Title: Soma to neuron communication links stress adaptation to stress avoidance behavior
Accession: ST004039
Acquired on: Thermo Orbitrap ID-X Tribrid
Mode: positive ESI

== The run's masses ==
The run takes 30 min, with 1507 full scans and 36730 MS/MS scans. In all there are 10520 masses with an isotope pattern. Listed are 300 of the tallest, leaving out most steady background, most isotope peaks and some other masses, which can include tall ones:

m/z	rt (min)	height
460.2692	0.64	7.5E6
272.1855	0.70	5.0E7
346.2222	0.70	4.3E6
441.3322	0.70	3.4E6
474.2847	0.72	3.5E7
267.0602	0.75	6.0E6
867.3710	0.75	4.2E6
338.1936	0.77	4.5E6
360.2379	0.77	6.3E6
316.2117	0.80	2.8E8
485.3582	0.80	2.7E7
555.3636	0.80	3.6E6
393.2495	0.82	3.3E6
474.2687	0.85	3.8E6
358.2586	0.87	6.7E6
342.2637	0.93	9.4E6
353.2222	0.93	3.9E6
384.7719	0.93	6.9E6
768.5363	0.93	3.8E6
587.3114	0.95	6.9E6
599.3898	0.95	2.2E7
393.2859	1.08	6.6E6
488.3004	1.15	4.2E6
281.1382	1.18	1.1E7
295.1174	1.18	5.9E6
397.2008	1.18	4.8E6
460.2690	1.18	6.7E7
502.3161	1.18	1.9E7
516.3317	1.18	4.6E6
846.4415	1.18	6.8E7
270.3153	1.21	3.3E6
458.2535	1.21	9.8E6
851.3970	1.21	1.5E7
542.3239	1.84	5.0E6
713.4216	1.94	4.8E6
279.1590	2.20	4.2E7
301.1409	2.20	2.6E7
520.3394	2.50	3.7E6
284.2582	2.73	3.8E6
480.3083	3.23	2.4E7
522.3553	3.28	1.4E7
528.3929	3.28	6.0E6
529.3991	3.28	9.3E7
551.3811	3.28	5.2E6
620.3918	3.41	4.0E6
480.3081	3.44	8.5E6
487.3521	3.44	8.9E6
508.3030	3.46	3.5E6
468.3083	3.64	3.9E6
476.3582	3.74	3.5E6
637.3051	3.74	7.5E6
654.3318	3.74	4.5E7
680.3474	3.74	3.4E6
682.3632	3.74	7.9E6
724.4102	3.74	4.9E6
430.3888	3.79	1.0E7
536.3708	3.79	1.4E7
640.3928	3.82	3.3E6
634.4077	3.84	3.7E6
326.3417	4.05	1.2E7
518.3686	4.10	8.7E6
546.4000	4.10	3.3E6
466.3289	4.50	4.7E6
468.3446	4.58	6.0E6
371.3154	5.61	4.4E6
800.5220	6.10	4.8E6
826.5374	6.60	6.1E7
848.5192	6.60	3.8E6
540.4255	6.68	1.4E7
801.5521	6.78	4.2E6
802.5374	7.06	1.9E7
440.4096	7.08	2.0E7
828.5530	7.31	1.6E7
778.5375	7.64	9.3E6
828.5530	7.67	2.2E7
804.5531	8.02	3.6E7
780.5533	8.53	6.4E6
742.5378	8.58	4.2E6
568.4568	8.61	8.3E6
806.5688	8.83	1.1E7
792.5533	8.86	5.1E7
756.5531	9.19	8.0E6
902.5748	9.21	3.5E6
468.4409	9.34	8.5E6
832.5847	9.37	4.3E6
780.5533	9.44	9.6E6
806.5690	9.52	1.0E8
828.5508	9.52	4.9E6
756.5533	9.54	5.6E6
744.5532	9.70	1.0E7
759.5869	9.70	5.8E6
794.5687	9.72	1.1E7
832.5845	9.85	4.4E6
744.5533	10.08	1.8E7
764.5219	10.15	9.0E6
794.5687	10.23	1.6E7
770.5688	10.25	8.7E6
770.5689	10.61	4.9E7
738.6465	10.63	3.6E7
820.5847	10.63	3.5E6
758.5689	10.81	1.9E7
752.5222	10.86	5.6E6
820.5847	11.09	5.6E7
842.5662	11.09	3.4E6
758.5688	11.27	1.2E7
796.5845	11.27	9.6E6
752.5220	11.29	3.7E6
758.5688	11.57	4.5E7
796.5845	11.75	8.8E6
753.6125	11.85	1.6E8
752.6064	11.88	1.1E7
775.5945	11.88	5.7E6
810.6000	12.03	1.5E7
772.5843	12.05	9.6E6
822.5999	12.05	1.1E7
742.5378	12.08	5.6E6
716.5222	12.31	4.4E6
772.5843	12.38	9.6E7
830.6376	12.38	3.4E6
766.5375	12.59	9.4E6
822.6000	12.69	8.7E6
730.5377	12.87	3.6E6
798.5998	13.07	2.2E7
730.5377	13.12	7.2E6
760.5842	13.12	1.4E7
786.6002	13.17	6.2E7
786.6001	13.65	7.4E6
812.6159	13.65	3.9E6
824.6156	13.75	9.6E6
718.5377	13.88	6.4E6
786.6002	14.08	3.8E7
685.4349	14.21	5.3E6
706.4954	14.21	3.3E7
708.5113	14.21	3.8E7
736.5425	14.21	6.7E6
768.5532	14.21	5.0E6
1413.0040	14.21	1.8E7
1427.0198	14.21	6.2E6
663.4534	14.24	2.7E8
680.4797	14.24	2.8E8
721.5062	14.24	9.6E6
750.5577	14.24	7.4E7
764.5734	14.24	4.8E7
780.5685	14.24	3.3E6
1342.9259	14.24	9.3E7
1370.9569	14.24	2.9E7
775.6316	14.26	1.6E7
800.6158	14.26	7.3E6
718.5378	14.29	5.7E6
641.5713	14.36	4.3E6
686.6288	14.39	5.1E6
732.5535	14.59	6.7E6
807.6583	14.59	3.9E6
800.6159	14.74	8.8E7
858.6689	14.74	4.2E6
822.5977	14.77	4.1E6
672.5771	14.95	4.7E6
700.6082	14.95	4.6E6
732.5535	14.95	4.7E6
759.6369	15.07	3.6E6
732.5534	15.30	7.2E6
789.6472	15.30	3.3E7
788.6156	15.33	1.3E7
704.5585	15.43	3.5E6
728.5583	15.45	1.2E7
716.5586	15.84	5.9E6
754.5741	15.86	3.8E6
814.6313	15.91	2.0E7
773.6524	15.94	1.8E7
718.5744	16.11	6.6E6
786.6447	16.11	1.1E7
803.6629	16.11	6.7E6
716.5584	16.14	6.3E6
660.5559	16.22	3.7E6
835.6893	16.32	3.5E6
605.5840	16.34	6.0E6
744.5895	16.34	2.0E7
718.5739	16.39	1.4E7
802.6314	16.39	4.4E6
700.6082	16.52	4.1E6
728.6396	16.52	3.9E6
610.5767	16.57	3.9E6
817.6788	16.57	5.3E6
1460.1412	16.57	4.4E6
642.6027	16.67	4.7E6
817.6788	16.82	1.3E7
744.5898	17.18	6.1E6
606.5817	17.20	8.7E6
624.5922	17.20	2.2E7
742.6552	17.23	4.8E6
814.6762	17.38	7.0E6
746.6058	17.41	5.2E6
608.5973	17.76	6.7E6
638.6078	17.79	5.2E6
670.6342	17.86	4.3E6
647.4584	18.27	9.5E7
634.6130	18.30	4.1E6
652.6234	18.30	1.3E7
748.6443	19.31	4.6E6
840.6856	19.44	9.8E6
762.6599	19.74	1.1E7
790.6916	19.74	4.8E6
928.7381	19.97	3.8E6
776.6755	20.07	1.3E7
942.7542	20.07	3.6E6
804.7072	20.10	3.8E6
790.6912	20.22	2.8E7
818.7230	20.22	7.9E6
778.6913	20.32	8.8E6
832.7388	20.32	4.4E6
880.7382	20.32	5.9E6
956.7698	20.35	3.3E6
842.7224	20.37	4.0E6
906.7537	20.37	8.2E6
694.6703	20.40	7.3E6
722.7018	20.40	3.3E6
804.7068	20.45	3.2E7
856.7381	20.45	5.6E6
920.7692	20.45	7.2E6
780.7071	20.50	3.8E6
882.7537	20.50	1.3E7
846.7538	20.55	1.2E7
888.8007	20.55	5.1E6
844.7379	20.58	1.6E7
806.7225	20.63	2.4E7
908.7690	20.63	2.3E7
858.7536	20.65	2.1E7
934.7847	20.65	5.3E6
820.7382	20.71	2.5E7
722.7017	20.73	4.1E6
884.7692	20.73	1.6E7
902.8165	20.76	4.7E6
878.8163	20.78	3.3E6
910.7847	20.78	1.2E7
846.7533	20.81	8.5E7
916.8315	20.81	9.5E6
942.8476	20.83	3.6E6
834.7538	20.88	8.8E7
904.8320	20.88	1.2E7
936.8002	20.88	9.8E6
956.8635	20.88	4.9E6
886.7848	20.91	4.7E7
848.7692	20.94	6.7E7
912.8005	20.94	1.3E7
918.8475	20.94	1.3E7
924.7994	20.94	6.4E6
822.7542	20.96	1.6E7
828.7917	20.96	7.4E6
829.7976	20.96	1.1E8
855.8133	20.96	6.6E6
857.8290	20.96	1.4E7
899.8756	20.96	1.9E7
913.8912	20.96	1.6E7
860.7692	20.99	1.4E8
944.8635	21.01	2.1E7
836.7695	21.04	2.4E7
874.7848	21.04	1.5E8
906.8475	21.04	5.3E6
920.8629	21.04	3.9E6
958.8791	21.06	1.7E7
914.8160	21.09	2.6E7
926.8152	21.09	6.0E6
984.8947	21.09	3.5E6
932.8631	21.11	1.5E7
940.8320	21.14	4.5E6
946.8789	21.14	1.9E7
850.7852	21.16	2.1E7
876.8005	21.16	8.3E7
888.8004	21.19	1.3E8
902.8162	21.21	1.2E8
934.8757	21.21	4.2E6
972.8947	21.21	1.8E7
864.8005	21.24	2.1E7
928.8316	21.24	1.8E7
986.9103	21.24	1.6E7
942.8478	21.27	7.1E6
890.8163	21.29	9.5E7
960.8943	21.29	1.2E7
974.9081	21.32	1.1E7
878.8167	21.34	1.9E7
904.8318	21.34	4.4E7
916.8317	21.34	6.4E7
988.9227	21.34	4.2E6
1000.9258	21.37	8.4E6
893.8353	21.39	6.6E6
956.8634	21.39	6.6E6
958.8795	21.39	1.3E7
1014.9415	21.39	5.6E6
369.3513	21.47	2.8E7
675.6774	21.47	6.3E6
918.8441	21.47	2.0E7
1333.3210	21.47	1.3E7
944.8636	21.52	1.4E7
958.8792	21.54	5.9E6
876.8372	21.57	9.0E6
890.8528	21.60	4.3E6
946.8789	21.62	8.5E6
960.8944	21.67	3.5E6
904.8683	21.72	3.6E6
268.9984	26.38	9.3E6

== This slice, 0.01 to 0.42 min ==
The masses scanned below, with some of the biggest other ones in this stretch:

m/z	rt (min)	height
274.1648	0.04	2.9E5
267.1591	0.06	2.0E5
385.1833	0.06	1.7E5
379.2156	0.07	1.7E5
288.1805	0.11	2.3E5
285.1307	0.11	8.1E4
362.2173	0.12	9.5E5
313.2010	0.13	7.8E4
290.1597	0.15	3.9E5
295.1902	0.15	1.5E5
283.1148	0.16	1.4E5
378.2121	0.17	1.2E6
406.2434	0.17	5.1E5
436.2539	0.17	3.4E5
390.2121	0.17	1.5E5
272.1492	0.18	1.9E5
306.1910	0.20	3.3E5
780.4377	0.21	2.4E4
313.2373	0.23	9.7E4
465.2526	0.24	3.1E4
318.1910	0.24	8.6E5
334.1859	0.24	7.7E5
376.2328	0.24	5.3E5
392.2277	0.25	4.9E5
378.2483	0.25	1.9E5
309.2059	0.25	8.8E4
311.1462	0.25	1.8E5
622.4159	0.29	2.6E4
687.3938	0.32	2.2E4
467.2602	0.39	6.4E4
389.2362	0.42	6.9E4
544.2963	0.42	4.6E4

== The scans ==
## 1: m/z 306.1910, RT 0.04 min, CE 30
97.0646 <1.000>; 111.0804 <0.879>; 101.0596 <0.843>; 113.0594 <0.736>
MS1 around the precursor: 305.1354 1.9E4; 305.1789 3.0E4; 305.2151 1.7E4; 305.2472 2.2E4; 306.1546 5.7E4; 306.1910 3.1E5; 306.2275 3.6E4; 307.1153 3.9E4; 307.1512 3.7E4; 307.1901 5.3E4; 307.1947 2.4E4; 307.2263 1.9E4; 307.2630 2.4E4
Ion formula C14H28NO6+; adduct and structure open. Estimated probability 0.99.
Assigned peaks: m/z 97.0646 C6H9O+; m/z 101.0596 C5H9O2+; m/z 111.0804 C7H11O+; m/z 113.0594 C6H9O2+

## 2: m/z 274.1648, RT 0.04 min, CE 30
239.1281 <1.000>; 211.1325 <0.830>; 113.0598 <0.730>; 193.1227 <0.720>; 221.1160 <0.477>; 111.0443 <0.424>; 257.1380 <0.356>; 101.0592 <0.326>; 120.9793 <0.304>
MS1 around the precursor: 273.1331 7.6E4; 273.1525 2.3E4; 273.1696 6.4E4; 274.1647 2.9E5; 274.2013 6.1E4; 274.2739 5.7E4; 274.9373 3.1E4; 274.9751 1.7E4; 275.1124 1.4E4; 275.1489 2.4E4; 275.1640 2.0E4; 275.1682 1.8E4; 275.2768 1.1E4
Ion formula C13H24NO5+; adduct and structure open. Estimated probability 1.00.
Assigned peaks: m/z 101.0592 C5H9O2+; m/z 111.0443 C6H7O2+; m/z 113.0598 C6H9O2+; m/z 193.1227 C12H17O2+; m/z 211.1325 C12H19O3+ (CH5NO2 lost); m/z 221.1160 C13H17O3+ (2 H2O + NH3 lost); m/z 239.1281 C13H19O4+ (H2O + NH3 lost); m/z 257.1380 C13H21O5+ (NH3 lost)

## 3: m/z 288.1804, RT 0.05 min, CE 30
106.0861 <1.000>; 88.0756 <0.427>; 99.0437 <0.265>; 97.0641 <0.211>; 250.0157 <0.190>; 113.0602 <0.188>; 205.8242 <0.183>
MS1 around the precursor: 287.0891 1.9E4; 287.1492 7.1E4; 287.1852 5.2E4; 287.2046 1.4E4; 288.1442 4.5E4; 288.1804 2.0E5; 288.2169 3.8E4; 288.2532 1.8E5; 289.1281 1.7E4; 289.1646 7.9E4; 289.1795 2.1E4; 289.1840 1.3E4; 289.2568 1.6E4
Ion formula C14H26NO5+; adduct and structure open. Estimated probability 0.97.
Assigned peaks: m/z 88.0756 C4H10NO+; m/z 97.0641 C6H9O+; m/z 99.0437 C5H7O2+; m/z 106.0861 C4H12NO2+; m/z 113.0602 C6H9O2+

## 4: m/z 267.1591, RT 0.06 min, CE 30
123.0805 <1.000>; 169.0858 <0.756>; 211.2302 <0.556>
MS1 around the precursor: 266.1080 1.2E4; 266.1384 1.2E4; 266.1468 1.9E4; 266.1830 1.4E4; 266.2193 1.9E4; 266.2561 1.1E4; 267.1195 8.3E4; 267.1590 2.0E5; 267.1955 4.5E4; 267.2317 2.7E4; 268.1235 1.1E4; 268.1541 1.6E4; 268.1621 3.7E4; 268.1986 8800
Ion formula C15H23O4+; adduct and structure open. Estimated probability 0.99.
Assigned peaks: m/z 123.0805 C8H11O+; m/z 169.0858 C9H13O3+ (C6H10O lost)

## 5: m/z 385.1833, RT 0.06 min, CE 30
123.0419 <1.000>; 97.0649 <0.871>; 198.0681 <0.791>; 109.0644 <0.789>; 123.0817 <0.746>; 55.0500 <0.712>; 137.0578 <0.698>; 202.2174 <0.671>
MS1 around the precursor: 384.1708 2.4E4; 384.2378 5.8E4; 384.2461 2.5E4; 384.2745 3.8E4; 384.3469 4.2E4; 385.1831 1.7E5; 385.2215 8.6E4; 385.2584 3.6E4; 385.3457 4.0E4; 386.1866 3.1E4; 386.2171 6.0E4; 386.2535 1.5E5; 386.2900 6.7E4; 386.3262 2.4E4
Likely formula C17H30O8 ([M+Na]+, ion C17H30NaO8+). This ion alone may not settle the call. Estimated probability 0.90.
Assigned peaks: m/z 97.0649 C6H9O+; m/z 109.0644 C7H9O+; m/z 123.0419 C5H8NaO2+; m/z 137.0578 C6H10NaO2+; m/z 198.0681 C13H10O2+•

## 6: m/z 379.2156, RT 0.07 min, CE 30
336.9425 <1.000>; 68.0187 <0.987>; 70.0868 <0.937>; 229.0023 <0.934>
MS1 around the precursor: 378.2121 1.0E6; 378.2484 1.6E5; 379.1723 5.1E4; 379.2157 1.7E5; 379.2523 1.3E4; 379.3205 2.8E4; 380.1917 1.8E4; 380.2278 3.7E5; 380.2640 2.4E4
Ion formula C17H32NO8+; adduct and structure open. What was isolated is the M+1 isotope of that ion.

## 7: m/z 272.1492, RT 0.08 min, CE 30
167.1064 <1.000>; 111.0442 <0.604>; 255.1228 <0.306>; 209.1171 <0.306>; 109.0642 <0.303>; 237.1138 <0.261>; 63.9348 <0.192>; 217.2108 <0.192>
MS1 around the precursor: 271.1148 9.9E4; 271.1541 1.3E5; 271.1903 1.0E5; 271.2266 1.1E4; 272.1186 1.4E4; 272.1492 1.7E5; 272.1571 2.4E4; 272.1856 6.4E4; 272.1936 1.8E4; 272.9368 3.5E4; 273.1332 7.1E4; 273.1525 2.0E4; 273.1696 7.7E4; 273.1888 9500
Tentative composition C13H22NO5+. Estimated probability 0.83.
Assigned peaks: m/z 109.0642 C7H9O+; m/z 111.0442 C6H7O2+; m/z 167.1064 C10H15O2+; m/z 209.1171 C12H17O3+ (CH5NO2 lost); m/z 255.1228 C13H19O5+ (NH3 lost)

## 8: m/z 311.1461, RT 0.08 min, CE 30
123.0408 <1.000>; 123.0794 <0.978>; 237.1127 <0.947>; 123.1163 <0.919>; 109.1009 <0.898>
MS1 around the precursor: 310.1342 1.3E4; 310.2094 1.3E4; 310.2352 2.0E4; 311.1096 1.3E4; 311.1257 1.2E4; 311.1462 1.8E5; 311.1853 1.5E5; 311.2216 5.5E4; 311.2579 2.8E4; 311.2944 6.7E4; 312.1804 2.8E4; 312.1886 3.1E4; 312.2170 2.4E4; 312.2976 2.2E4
Ion formula C14H24NaO6+; adduct and structure open. This ion alone may not settle the call. Estimated probability 0.97.
Assigned peaks: m/z 109.1009 C8H13+; m/z 123.0408 C5H8NaO2+; m/z 123.0794 C8H11O+; m/z 123.1163 C9H15+; m/z 237.1127 C13H17O4+

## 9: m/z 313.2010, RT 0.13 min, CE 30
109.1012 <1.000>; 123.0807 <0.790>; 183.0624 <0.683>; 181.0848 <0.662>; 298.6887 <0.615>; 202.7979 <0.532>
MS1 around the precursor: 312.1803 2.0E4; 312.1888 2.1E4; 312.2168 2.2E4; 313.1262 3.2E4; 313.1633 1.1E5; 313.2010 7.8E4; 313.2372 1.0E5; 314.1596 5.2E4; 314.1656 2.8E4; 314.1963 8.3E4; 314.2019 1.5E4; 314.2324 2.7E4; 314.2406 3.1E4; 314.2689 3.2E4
[M+H]+ of C17H28O5; best candidate, uncertain: Arteether, CCOC1OC2OC3(C)CCC4C(C)CCC(C1C)C24OO3. Estimated probability 0.64. The spectrum may be mixed.
Assigned peaks: m/z 109.1012 C8H13+; m/z 123.0807 C8H11O+; m/z 181.0848 C10H13O3+
Possible structures for C17H28O5 [M+H]+ (probability): Arteether, CCOC1OC2OC3(C)CCC4C(C)CCC(C1C)C24OO3 0.64; something else 0.36

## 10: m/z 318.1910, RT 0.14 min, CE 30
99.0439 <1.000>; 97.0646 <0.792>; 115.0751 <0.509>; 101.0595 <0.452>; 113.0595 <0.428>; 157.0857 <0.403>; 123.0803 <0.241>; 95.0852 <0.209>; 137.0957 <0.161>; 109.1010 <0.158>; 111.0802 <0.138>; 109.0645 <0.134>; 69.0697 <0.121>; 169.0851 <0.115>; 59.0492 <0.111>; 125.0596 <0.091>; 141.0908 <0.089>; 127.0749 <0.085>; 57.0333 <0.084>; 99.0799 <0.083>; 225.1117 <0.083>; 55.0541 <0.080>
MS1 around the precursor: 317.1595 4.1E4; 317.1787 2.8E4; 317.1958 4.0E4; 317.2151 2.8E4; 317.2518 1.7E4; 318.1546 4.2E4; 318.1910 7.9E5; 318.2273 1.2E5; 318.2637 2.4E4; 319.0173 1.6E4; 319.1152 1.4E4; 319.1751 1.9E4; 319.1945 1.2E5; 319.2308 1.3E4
Ion formula C15H28NO6+; adduct and structure open. Estimated probability 0.98.
Assigned peaks: m/z 55.0541 C4H7+; m/z 57.0333 C3H5O+; m/z 59.0492 C3H7O+; m/z 69.0697 C5H9+; m/z 95.0852 C7H11+; m/z 97.0646 C6H9O+; m/z 99.0439 C5H7O2+; m/z 99.0799 C6H11O+; m/z 101.0595 C5H9O2+; m/z 109.0645 C7H9O+; m/z 109.1010 C8H13+; m/z 111.0802 C7H11O+; m/z 113.0595 C6H9O2+; m/z 115.0751 C6H11O2+; m/z 123.0803 C8H11O+; m/z 125.0596 C7H9O2+; m/z 127.0749 C7H11O2+; m/z 137.0957 C9H13O+; m/z 141.0908 C8H13O2+; m/z 157.0857 C8H13O3+; m/z 169.0851 C9H13O3+; m/z 225.1117 C12H17O4+

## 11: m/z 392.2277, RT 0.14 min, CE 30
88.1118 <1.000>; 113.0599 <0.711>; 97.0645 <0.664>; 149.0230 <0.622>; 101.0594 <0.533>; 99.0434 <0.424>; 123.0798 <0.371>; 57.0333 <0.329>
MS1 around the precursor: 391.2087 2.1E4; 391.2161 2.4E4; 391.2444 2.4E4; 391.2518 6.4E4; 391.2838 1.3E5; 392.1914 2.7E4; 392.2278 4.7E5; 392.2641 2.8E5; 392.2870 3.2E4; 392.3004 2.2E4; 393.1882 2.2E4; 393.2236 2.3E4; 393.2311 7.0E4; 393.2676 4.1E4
Tentative composition C18H34NO8+. Estimated probability 0.69.
Assigned peaks: m/z 57.0333 C3H5O+; m/z 88.1118 C5H14N+; m/z 97.0645 C6H9O+; m/z 99.0434 C5H7O2+; m/z 101.0594 C5H9O2+; m/z 113.0599 C6H9O2+; m/z 123.0798 C8H11O+; m/z 149.0230 C8H5O3+

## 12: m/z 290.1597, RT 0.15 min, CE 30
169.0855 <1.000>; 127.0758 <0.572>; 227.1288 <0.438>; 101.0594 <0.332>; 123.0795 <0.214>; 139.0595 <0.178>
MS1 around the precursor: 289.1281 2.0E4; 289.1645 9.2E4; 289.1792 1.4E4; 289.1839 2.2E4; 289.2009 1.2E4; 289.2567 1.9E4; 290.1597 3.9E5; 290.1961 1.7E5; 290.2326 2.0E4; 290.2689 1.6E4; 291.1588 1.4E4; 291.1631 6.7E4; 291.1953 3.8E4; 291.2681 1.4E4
Ion formula C13H24NO6+; adduct and structure open. Estimated probability 0.95.
Assigned peaks: m/z 101.0594 C5H9O2+; m/z 123.0795 C8H11O+; m/z 127.0758 C7H11O2+; m/z 139.0595 C4H11O5+; m/z 169.0855 C9H13O3+

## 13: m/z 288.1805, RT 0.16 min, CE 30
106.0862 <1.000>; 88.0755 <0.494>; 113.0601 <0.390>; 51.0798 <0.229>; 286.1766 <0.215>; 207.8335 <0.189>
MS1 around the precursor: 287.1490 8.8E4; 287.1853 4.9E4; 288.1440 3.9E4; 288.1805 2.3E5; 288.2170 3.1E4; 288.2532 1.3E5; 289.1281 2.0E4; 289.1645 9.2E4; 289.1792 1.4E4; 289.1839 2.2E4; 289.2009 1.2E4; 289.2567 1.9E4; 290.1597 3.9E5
Ion formula C14H26NO5+; adduct and structure open. Estimated probability 0.97.
Assigned peaks: m/z 88.0755 C4H10NO+; m/z 106.0862 C4H12NO2+; m/z 113.0601 C6H9O2+

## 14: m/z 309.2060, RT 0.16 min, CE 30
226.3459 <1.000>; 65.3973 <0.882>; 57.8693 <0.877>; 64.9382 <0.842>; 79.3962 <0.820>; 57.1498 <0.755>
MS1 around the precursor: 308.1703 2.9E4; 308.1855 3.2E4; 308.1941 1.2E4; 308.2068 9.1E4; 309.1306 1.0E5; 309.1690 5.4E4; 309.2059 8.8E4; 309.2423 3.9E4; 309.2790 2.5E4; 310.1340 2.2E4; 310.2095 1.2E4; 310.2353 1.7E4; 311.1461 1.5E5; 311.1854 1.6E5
Tentative composition C18H29O4+. A better scan would help confirm this. Much of the strong signal is not assigned to this ion. The spectrum may be mixed.

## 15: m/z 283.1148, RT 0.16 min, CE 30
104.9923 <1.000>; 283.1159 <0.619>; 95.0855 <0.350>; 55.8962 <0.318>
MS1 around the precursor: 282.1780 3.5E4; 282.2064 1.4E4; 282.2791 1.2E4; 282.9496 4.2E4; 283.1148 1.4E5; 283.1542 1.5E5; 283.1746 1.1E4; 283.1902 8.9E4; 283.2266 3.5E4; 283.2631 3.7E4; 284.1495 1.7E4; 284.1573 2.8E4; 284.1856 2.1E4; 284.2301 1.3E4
Tentative composition C12H20NaO6+. This ion alone may not settle the call. The spectrum may be mixed.

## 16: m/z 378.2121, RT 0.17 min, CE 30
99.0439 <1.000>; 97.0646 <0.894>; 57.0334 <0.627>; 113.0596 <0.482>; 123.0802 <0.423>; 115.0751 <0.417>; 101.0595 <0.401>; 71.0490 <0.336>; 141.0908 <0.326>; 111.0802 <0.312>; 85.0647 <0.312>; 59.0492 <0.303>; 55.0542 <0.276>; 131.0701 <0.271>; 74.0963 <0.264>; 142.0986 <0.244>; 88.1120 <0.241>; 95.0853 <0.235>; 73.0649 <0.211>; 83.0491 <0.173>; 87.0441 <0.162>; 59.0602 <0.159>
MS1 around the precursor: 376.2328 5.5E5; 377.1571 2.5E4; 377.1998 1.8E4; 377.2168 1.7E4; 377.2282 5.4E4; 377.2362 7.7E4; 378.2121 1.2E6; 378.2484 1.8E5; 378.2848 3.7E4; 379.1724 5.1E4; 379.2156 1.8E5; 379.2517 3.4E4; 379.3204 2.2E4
Ion formula C17H32NO8+; adduct and structure open. Estimated probability 0.91.
Assigned peaks: m/z 55.0542 C4H7+; m/z 57.0334 C3H5O+; m/z 59.0492 C3H7O+; m/z 71.0490 C4H7O+; m/z 73.0649 C4H9O+; m/z 83.0491 C5H7O+; m/z 85.0647 C5H9O+; m/z 87.0441 C4H7O2+; m/z 95.0853 C7H11+; m/z 97.0646 C6H9O+; m/z 99.0439 C5H7O2+; m/z 101.0595 C5H9O2+; m/z 111.0802 C7H11O+; m/z 113.0596 C6H9O2+; m/z 115.0751 C6H11O2+; m/z 123.0802 C8H11O+; m/z 131.0701 C6H11O3+; m/z 141.0908 C8H13O2+

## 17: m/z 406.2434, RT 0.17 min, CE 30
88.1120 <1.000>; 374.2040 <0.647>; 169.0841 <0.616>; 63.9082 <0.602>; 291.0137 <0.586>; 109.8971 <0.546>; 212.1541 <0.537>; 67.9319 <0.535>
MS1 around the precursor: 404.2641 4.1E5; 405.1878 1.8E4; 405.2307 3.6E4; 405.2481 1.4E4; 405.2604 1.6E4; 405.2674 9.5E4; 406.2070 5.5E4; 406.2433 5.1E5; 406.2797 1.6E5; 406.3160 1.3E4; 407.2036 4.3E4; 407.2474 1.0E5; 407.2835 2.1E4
Tentative composition C19H36NO8+. A better scan would help confirm this. Much of the strong signal is not assigned to this ion.

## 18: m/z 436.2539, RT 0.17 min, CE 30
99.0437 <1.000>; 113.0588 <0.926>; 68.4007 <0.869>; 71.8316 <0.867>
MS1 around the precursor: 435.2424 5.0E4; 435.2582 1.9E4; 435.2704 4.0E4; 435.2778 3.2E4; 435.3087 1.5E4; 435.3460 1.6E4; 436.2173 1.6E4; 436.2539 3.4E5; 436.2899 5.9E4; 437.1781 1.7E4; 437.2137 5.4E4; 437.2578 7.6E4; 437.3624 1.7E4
Likely formula C20H34O9 ([M+NH4]+, ion C20H38NO9+). A better scan would help confirm this. Estimated probability 0.89.
Assigned peaks: m/z 99.0437 C5H7O2+; m/z 113.0588 C6H9O2+

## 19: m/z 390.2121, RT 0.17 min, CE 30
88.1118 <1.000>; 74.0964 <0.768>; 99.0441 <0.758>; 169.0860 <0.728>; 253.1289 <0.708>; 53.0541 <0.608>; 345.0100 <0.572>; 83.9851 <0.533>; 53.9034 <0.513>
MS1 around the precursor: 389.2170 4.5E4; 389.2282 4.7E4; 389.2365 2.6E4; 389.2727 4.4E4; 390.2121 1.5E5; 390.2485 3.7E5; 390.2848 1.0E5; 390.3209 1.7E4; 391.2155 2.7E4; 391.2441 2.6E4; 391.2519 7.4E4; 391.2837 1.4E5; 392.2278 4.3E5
Tentative composition C18H32NO8+. Estimated probability 0.53. The spectrum may be mixed.
Assigned peaks: m/z 74.0964 C4H12N+; m/z 88.1118 C5H14N+; m/z 99.0441 C5H7O2+; m/z 169.0860 C9H13O3+

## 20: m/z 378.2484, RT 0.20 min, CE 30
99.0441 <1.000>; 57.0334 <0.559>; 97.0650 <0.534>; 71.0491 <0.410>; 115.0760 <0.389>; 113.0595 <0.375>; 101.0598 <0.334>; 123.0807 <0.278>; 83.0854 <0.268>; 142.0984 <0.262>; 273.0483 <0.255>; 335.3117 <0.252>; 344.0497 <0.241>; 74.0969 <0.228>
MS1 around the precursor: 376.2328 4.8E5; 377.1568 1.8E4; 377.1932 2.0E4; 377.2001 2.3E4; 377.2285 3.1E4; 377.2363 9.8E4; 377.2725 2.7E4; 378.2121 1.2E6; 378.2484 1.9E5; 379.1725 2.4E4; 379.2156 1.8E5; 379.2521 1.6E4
Ion formula C18H36NO7+; adduct and structure open. Estimated probability 0.96.
Assigned peaks: m/z 57.0334 C3H5O+; m/z 71.0491 C4H7O+; m/z 74.0969 C4H12N+; m/z 83.0854 C6H11+; m/z 97.0650 C6H9O+; m/z 99.0441 C5H7O2+; m/z 101.0598 C5H9O2+; m/z 113.0595 C6H9O2+; m/z 115.0760 C6H11O2+; m/z 123.0807 C8H11O+

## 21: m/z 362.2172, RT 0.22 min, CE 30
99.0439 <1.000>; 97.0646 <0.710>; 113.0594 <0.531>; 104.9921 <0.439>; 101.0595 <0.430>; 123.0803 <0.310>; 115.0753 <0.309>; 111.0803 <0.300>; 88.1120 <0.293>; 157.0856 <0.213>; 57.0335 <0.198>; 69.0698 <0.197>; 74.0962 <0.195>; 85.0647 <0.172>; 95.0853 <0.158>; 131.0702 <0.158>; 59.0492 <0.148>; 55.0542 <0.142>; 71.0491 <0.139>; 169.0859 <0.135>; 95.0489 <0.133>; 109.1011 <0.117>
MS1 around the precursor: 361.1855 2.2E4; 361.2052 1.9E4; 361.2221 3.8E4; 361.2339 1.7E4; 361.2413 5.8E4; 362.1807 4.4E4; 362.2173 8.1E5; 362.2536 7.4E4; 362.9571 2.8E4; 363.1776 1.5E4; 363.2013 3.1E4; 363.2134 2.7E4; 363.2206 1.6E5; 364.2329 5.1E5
Tentative composition C17H32NO7+. Estimated probability 0.59.
Assigned peaks: m/z 55.0542 C4H7+; m/z 57.0335 C3H5O+; m/z 59.0492 C3H7O+; m/z 69.0698 C5H9+; m/z 71.0491 C4H7O+; m/z 85.0647 C5H9O+; m/z 95.0489 C6H7O+; m/z 95.0853 C7H11+; m/z 97.0646 C6H9O+; m/z 99.0439 C5H7O2+; m/z 101.0595 C5H9O2+; m/z 109.1011 C8H13+; m/z 111.0803 C7H11O+; m/z 113.0594 C6H9O2+; m/z 115.0753 C6H11O2+; m/z 123.0803 C8H11O+; m/z 131.0702 C6H11O3+; m/z 157.0856 C8H13O3+; m/z 169.0859 C9H13O3+

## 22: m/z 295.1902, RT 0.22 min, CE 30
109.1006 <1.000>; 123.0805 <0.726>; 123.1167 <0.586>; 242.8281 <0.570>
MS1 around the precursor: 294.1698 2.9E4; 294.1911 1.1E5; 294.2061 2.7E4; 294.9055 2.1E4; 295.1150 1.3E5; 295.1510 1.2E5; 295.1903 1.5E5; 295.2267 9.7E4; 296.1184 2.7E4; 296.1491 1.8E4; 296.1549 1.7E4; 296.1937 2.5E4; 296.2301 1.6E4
Ion formula C17H27O4+; adduct and structure open. Estimated probability 0.99.
Assigned peaks: m/z 109.1006 C8H13+; m/z 123.0805 C8H11O+; m/z 123.1167 C9H15+

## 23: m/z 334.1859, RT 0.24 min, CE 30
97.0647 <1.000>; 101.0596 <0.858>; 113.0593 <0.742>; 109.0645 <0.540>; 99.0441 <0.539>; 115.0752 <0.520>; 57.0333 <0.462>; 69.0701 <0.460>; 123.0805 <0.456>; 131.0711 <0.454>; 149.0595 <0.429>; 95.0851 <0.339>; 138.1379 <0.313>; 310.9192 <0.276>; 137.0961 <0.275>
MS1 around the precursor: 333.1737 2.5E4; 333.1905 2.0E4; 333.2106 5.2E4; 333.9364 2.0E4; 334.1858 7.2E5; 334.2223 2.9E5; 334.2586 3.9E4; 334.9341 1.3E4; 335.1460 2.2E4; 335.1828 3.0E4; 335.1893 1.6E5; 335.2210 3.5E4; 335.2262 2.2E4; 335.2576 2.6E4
Ion formula C15H28NO7+; adduct and structure open. Estimated probability 0.97.
Assigned peaks: m/z 57.0333 C3H5O+; m/z 69.0701 C5H9+; m/z 95.0851 C7H11+; m/z 97.0647 C6H9O+; m/z 99.0441 C5H7O2+; m/z 101.0596 C5H9O2+; m/z 109.0645 C7H9O+; m/z 113.0593 C6H9O2+; m/z 115.0752 C6H11O2+; m/z 123.0805 C8H11O+; m/z 137.0961 C9H13O+; m/z 149.0595 C9H9O2+

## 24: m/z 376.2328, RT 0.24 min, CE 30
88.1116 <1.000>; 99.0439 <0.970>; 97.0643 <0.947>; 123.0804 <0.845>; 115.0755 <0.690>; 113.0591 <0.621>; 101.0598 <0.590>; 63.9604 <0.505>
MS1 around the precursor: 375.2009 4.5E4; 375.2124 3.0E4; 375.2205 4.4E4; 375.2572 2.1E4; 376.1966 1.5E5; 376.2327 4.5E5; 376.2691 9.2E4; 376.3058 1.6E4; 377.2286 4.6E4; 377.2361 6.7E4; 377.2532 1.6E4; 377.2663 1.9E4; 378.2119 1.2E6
Tentative composition C18H34NO7+. Estimated probability 0.67.
Assigned peaks: m/z 88.1116 C5H14N+; m/z 97.0643 C6H9O+; m/z 99.0439 C5H7O2+; m/z 101.0598 C5H9O2+; m/z 113.0591 C6H9O2+; m/z 115.0755 C6H11O2+; m/z 123.0804 C8H11O+

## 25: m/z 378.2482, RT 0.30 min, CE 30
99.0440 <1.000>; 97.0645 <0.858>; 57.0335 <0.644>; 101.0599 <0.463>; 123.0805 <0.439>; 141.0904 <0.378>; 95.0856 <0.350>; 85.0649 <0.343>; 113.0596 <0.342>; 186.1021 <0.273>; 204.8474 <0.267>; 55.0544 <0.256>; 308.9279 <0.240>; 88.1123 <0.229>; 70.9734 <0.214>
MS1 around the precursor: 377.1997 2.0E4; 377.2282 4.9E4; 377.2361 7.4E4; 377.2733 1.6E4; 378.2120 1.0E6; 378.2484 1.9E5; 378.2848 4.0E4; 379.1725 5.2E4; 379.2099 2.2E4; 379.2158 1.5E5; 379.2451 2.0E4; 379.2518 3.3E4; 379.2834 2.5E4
Ion formula C18H36NO7+; adduct and structure open. Estimated probability 0.99.
Assigned peaks: m/z 55.0544 C4H7+; m/z 57.0335 C3H5O+; m/z 85.0649 C5H9O+; m/z 95.0856 C7H11+; m/z 97.0645 C6H9O+; m/z 99.0440 C5H7O2+; m/z 101.0599 C5H9O2+; m/z 113.0596 C6H9O2+; m/z 123.0805 C8H11O+; m/z 141.0904 C8H13O2+

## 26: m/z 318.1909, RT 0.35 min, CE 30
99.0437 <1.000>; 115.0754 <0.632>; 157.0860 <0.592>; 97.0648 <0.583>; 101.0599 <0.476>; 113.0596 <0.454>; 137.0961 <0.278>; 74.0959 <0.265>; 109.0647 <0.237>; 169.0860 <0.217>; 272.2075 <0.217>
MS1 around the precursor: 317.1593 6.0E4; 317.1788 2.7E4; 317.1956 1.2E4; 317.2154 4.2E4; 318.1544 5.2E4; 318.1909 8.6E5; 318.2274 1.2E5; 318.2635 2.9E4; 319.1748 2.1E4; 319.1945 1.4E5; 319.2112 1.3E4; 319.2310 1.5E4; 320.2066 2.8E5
Ion formula C15H28NO6+; adduct and structure open. Estimated probability 0.98.
Assigned peaks: m/z 97.0648 C6H9O+; m/z 99.0437 C5H7O2+; m/z 101.0599 C5H9O2+; m/z 109.0647 C7H9O+; m/z 113.0596 C6H9O2+; m/z 115.0754 C6H11O2+; m/z 137.0961 C9H13O+; m/z 157.0860 C8H13O3+; m/z 169.0860 C9H13O3+

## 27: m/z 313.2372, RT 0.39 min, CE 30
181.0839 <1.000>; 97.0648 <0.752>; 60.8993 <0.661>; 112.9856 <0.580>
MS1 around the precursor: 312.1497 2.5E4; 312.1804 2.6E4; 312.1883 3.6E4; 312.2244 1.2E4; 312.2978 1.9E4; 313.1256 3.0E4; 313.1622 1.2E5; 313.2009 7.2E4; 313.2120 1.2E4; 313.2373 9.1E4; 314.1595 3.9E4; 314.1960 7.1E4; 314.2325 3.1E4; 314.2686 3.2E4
Ion formula C18H33O4+; adduct and structure open. A better scan would help confirm this. Much of the strong signal is not assigned to this ion. The spectrum may be mixed.

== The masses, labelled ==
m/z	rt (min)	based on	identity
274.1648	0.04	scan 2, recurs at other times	C13H24NO5+ (perhaps background, or a peak's tail)
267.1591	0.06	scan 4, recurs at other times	C15H23O4+ (perhaps background, or a peak's tail)
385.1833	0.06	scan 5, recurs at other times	probably C17H30O8 [M+Na]+ (perhaps background, or a peak's tail)
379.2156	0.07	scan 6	perhaps an isotope peak of C17H32NO8+
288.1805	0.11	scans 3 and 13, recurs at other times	C14H26NO5+ (perhaps background, or a peak's tail)
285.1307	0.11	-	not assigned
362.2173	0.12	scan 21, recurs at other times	tentatively C17H32NO7+ (perhaps background, or a peak's tail)
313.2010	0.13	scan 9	tentatively Arteether, C17H28O5 [M+H]+ (the spectrum may be mixed)
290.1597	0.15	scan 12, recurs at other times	C13H24NO6+ (perhaps background, or a peak's tail)
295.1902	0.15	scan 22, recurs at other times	C17H27O4+ (perhaps background, or a peak's tail)
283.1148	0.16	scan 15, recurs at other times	tentatively C12H20NaO6+ (the spectrum may be mixed) (perhaps background, or a peak's tail)
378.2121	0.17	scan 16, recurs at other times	C17H32NO8+ (perhaps background, or a peak's tail)
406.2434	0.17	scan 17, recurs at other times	tentatively C19H36NO8+ (the spectrum may be mixed) (perhaps background, or a peak's tail)
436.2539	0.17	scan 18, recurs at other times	probably C20H34O9 [M+NH4]+ (perhaps background, or a peak's tail)
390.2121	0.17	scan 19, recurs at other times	tentatively C18H32NO8+ (the spectrum may be mixed) (perhaps background, or a peak's tail)
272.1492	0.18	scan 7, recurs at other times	tentatively C13H22NO5+ (perhaps background, or a peak's tail)
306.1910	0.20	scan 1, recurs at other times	C14H28NO6+ (perhaps background, or a peak's tail)
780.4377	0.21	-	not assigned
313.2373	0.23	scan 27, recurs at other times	probably C18H33O4+ (the spectrum may be mixed) (perhaps background, or a peak's tail)
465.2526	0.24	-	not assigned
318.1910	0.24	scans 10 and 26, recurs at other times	C15H28NO6+ (perhaps background, or a peak's tail)
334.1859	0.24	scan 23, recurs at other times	C15H28NO7+ (perhaps background, or a peak's tail)
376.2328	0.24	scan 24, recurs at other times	tentatively C18H34NO7+ (perhaps background, or a peak's tail)
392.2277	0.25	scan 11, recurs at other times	tentatively C18H34NO8+ (perhaps background, or a peak's tail)
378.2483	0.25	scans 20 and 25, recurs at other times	C18H36NO7+ (perhaps background, or a peak's tail)
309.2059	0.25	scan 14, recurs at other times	tentatively C18H29O4+ (the spectrum may be mixed) (perhaps background, or a peak's tail)
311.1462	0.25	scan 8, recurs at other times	probably C14H24NaO6+ (perhaps background, or a peak's tail)
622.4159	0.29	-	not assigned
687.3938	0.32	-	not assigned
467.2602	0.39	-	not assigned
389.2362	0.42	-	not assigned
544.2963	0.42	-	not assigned